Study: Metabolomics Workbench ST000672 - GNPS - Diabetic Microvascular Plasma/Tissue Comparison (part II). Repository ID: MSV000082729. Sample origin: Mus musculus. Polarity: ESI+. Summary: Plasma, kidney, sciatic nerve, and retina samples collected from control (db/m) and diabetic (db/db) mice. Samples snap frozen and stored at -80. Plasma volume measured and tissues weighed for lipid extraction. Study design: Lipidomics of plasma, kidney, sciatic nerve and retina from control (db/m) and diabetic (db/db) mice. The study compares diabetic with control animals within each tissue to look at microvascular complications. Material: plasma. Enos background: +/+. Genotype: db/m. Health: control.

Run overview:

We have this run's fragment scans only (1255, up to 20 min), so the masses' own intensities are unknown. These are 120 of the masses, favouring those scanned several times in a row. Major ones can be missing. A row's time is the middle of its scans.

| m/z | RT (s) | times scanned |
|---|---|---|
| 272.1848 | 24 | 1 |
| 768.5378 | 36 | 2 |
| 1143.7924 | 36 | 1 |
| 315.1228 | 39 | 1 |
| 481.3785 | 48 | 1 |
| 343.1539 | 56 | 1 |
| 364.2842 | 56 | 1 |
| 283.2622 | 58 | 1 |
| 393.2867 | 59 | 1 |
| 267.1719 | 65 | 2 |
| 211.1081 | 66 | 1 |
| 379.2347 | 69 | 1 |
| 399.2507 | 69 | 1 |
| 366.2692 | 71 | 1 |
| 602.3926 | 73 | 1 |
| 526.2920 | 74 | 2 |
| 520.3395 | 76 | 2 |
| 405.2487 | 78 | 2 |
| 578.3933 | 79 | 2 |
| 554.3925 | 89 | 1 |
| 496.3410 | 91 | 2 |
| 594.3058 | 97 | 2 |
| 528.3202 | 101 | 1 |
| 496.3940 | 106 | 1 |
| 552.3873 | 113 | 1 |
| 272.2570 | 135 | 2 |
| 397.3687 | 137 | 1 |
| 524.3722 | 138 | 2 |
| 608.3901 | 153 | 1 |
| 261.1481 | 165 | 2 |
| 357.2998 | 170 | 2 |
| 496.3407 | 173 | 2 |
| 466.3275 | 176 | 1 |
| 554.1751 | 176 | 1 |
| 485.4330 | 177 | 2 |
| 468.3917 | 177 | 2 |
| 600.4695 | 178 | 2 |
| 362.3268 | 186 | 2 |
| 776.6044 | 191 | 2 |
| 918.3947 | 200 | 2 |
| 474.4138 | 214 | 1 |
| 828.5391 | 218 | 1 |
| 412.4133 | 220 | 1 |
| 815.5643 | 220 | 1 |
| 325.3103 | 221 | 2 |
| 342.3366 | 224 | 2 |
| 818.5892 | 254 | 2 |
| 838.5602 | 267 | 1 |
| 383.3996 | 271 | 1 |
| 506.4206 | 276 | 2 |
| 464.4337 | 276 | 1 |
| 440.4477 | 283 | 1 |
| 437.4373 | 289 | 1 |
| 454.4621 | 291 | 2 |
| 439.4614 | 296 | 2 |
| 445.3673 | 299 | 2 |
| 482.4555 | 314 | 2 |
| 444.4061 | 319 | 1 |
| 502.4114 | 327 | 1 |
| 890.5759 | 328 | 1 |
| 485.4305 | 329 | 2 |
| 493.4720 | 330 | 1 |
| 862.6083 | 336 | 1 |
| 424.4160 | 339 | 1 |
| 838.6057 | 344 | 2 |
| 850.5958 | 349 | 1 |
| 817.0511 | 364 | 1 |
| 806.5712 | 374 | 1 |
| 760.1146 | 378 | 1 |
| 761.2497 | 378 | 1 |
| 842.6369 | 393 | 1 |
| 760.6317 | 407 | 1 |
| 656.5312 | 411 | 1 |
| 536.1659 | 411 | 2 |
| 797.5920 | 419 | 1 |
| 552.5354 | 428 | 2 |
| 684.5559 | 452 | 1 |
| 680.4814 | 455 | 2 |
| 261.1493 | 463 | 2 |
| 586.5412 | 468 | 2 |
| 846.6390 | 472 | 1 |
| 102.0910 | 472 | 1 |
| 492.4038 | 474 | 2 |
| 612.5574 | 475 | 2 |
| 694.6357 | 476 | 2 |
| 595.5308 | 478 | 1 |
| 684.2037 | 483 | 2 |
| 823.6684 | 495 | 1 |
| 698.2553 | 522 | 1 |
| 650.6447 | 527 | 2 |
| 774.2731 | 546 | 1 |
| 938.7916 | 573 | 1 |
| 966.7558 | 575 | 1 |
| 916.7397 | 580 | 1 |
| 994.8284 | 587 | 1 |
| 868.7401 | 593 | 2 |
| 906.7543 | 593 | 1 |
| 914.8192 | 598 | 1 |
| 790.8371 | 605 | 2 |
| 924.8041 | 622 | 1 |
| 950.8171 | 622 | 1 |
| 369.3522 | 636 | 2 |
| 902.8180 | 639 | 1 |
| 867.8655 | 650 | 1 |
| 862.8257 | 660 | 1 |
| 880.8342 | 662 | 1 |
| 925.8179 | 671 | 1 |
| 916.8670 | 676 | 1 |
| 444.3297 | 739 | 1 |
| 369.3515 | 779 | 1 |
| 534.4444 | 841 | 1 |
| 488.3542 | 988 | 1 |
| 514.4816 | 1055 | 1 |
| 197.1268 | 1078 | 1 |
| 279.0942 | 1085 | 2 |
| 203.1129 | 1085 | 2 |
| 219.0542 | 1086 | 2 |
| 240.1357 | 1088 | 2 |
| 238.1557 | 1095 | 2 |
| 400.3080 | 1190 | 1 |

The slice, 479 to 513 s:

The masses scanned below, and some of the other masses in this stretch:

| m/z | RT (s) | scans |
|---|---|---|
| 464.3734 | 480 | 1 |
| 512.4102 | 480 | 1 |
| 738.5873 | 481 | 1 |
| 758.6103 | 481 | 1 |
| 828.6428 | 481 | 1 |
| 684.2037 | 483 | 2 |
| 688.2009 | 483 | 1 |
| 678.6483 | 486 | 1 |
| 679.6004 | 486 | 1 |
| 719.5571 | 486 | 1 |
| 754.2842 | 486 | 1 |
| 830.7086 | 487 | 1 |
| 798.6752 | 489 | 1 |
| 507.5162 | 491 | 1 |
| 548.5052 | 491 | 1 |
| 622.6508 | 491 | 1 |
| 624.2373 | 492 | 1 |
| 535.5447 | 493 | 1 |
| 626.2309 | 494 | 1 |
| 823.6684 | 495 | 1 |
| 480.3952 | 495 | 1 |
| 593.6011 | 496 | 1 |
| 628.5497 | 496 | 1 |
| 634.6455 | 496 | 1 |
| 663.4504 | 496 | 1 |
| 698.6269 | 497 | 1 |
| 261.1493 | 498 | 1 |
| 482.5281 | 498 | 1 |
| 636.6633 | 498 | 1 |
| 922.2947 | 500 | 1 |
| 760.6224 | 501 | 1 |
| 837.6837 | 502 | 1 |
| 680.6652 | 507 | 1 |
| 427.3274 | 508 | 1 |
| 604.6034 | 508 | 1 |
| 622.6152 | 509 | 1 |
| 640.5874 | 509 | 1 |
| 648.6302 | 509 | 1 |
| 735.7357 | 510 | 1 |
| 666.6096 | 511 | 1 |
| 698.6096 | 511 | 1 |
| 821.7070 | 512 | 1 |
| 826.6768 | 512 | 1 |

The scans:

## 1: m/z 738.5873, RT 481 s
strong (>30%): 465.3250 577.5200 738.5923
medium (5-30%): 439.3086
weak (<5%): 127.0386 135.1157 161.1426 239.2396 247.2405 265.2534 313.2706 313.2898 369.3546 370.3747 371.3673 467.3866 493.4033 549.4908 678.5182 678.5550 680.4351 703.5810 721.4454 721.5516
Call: Ion formula probably C43H80NO8+.
Peaks: m/z 369.3546 C27H45+; m/z 439.3086 C25H43O6+; m/z 465.3250 C27H45O6+; m/z 577.5200 C37H69O4+; m/z 738.5923 C43H80NO8+ (precursor)

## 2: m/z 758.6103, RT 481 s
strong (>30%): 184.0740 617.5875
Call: Ion formula probably C43H85NO7P+. Confidence 0.83. Class: Glycerophospholipids.
Peaks: m/z 184.0740 C5H15NO4P+; m/z 617.5875 C41H77O3+

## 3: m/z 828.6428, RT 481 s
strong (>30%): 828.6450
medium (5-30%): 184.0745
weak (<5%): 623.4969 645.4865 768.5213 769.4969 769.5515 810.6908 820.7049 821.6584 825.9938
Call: Ion formula probably C47H91NO8P+. This scan alone may not settle the call. Confidence 0.68.
Peaks: m/z 184.0745 C5H15NO4P+; m/z 645.4865 C36H70O7P+; m/z 828.6450 C47H91NO8P+ (precursor)

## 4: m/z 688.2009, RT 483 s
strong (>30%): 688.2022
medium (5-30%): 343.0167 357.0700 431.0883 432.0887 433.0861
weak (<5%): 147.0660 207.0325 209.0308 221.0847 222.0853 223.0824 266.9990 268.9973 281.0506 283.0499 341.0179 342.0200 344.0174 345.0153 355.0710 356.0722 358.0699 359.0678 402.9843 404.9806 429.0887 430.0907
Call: Ranked ion formulas (unconfirmed): C29H39NO16P+ 0.08. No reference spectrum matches.

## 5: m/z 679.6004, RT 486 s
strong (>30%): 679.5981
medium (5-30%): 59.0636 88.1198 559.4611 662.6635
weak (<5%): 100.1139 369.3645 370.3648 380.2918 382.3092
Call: Ion formula probably C41H79N2O5+. Another ion of the same compound would help confirm this.

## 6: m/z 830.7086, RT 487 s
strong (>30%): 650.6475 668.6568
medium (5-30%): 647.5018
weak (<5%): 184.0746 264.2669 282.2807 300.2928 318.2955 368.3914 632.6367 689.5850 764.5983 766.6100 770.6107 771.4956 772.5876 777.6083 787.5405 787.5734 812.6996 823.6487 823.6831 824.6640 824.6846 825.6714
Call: Ion C48H96NO9+, likely [M+H]+ of C48H95NO9; structure open. Confidence 0.93. Class: Sphingolipids.
Peaks: m/z 650.6475 C42H84NO3+; m/z 668.6568 C42H86NO4+

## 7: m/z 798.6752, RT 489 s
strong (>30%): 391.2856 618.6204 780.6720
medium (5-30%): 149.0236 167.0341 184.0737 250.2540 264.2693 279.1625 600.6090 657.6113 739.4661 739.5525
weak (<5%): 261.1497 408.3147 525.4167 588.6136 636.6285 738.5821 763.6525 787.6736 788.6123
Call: Ion C47H92NO8+, likely [M+H]+ of C47H91NO8; structure open. Confidence 0.98.
Peaks: m/z 149.0236 C8H5O3+; m/z 167.0341 C8H7O4+; m/z 250.2540 C17H32N+; m/z 261.1497 C16H21O3+; m/z 264.2693 C18H34N+; m/z 391.2856 C24H39O4+; m/z 600.6090 C41H78NO+; m/z 618.6204 C41H80NO2+; m/z 780.6720 C47H90NO7+ (loss of H2O)

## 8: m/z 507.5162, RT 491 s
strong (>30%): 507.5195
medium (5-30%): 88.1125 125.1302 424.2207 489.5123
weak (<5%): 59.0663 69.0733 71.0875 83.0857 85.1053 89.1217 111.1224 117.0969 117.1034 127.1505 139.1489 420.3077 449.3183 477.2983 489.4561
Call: By mass alone: 139.1489 C10H19+, 117.1034 C5H13N2O+, 88.1125 C5H14N+, 83.0857 C6H11+. No confident formula. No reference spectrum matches.

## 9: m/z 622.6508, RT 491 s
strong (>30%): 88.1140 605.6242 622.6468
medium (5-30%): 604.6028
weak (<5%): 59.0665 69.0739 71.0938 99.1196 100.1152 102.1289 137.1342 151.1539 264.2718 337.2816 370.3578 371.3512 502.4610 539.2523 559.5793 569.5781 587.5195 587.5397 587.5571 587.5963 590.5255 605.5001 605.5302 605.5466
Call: Neutral losses: NH3 to 605.6242. By mass alone: 102.1289 C6H16N+. No confident formula. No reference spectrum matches.

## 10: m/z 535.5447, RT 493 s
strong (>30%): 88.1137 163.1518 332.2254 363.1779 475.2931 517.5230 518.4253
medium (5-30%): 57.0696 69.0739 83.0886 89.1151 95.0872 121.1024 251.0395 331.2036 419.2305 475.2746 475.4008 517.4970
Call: Ion formula probably C36H71O2+. Another ion of the same compound would help confirm this.

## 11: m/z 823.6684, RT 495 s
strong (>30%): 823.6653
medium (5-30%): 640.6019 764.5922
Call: [M+Na]+ of SM 41:1;O2, C46H93N2O6P. Confidence 0.95.
Peaks: m/z 764.5922 C43H84NNaO6P+ (loss of C3H9N); m/z 823.6653 C46H93N2NaO6P+ (precursor)

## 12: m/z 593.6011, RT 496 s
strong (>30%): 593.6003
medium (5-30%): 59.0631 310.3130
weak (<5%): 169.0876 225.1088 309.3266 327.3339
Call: Ion formula probably C38H77N2O2+. This scan alone may not settle the call.

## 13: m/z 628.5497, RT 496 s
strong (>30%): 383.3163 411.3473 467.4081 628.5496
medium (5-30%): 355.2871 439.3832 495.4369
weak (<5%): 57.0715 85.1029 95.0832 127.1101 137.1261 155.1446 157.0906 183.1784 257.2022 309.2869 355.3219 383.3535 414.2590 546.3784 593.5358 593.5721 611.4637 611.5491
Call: Level 3: TG 34:0 | C37H70O6 | [M+NH4]+.
Peaks: m/z 355.2871 C21H39O4+; m/z 383.3163 C23H43O4+; m/z 411.3473 C25H47O4+; m/z 467.4081 C29H55O4+; m/z 628.5496 C37H74NO6+ (precursor)

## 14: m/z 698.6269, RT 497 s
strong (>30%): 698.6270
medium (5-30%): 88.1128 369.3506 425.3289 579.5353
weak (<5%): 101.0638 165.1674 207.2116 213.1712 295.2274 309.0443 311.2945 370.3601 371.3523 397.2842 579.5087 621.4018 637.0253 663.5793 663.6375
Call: Ion formula probably C42H84NO6+. This scan alone may not settle the call. Confidence 0.76.
Peaks: m/z 207.2116 C15H27+; m/z 295.2274 C18H31O3+; m/z 311.2945 C20H39O2+; m/z 369.3506 C27H45+; m/z 370.3601 C27H46+•; m/z 579.5353 C37H71O4+; m/z 698.6270 C42H84NO6+ (precursor)

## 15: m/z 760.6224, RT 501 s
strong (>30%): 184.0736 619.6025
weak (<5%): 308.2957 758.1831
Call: The ion is C43H87NO7P+. Confidence 0.96. Class: Glycerophospholipids.
Peaks: m/z 184.0736 C5H15NO4P+; m/z 619.6025 C41H79O3+

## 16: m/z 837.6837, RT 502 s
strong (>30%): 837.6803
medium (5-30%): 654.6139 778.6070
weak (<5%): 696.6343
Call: Ion formula probably C47H95N2NaO6P+. Confidence 0.84. Class: Sphingolipids.
Peaks: m/z 696.6343 C46H82NO3+; m/z 778.6070 C44H86NNaO6P+ (loss of C3H9N); m/z 837.6803 C47H95N2NaO6P+ (precursor)

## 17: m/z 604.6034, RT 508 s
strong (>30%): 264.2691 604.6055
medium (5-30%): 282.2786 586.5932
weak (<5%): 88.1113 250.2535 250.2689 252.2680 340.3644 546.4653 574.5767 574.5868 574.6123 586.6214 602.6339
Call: The ion is C40H78NO2+. Confidence 1.00. Class: Sphingolipids.
Peaks: m/z 88.1113 C5H14N+; m/z 250.2535 C17H32N+; m/z 252.2680 C17H34N+; m/z 264.2691 C18H34N+; m/z 282.2786 C18H36NO+; m/z 586.5932 C40H76NO+ (loss of H2O); m/z 604.6055 C40H78NO2+ (precursor)

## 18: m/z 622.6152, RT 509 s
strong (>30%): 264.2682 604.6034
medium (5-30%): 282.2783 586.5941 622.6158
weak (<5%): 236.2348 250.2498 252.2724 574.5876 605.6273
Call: Lipid: Cer 18:1;O2/22:0 (C40H79NO3, [M+H]+).
Peaks: m/z 264.2682 C18H34N+; m/z 282.2783 C18H36NO+; m/z 586.5941 C40H76NO+ (loss of 2 H2O); m/z 604.6034 C40H78NO2+ (loss of H2O); m/z 622.6158 C40H80NO3+ (precursor)

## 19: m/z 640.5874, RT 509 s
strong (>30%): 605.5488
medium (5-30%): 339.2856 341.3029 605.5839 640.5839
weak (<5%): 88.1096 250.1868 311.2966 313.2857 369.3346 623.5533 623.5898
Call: Ion formula probably C39H78NO5+. Another ion of the same compound would help confirm this. Confidence 0.78.
Peaks: m/z 605.5488 C39H73O4+ (loss of H2O + NH3); m/z 640.5839 C39H78NO5+ (precursor)

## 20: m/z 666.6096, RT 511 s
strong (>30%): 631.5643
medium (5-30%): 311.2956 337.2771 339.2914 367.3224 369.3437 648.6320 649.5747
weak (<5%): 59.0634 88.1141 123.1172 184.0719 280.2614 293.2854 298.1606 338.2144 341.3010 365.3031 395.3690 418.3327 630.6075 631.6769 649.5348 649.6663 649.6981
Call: Ion formula probably C41H80NO5+.
Peaks: m/z 311.2956 C20H39O2+; m/z 339.2914 C21H39O3+; m/z 367.3224 C23H43O3+; m/z 631.5643 C41H75O4+ (loss of H2O + NH3); m/z 649.5747 C41H77O5+ (loss of NH3)

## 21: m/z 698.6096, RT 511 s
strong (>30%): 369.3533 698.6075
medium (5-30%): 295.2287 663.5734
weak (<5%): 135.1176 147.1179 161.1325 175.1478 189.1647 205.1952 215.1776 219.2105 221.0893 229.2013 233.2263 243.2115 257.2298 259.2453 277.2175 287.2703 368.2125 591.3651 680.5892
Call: Ion C45H80NO4+, likely [M+NH4]+ of C45H76O4; structure open. Confidence 0.99. Class: Steroids and steroid derivatives.
Peaks: m/z 295.2287 C18H31O3+; m/z 369.3533 C27H45+; m/z 663.5734 C45H75O3+ (loss of H2O + NH3); m/z 698.6075 C45H80NO4+ (precursor)

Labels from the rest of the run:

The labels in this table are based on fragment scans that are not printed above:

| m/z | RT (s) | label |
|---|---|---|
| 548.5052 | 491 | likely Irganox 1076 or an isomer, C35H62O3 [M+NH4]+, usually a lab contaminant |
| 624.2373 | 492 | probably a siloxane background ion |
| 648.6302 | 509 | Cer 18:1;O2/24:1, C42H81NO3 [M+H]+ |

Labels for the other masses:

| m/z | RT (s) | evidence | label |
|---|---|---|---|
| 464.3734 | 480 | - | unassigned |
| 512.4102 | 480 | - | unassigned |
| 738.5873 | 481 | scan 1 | tentatively C43H80NO8+ |
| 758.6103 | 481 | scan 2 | tentatively C43H85NO7P+ |
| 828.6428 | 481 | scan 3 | tentatively C47H91NO8P+ |
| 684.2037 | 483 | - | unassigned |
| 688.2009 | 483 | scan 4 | unassigned |
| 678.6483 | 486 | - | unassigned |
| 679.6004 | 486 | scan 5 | tentatively C41H79N2O5+ |
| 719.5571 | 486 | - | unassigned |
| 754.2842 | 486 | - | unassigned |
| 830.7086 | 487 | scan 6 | probably C48H95NO9 [M+H]+ |
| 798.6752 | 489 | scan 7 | probably C47H91NO8 [M+H]+ |
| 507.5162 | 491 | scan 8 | unassigned |
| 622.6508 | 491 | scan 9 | unassigned |
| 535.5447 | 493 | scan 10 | tentatively C36H71O2+ |
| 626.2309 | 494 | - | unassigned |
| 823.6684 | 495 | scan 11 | SM 41:1;O2, C46H93N2O6P [M+Na]+ |
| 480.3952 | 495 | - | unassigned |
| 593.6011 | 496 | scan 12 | tentatively C38H77N2O2+ |
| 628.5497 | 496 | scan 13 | TG 34:0, C37H70O6 [M+NH4]+ |
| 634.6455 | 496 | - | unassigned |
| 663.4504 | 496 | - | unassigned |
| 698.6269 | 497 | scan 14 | tentatively C42H84NO6+ |
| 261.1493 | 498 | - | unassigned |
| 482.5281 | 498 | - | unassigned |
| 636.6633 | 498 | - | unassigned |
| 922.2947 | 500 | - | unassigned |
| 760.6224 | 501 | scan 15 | C43H87NO7P+ |
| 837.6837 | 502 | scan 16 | tentatively C47H95N2NaO6P+ |
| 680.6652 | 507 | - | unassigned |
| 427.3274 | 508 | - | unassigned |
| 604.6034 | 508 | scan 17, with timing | probably [M+H-H2O]+ of the molecule that gives 622.6152 (Cer 18:1;O2/22:0) |
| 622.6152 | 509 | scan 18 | Cer 18:1;O2/22:0, C40H79NO3 [M+H]+ |
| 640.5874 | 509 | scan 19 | tentatively C39H78NO5+ |
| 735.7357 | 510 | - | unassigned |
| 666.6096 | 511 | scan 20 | tentatively C41H80NO5+ |
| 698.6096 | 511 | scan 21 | probably C45H76O4 [M+NH4]+ |
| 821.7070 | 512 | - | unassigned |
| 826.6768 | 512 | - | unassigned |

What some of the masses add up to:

- At 509 s, 2 masses probably come from one molecule, Cer 18:1;O2/22:0 (C40H79NO3): 622.6152 [M+H]+ and 604.6034 [M+H-H2O]+.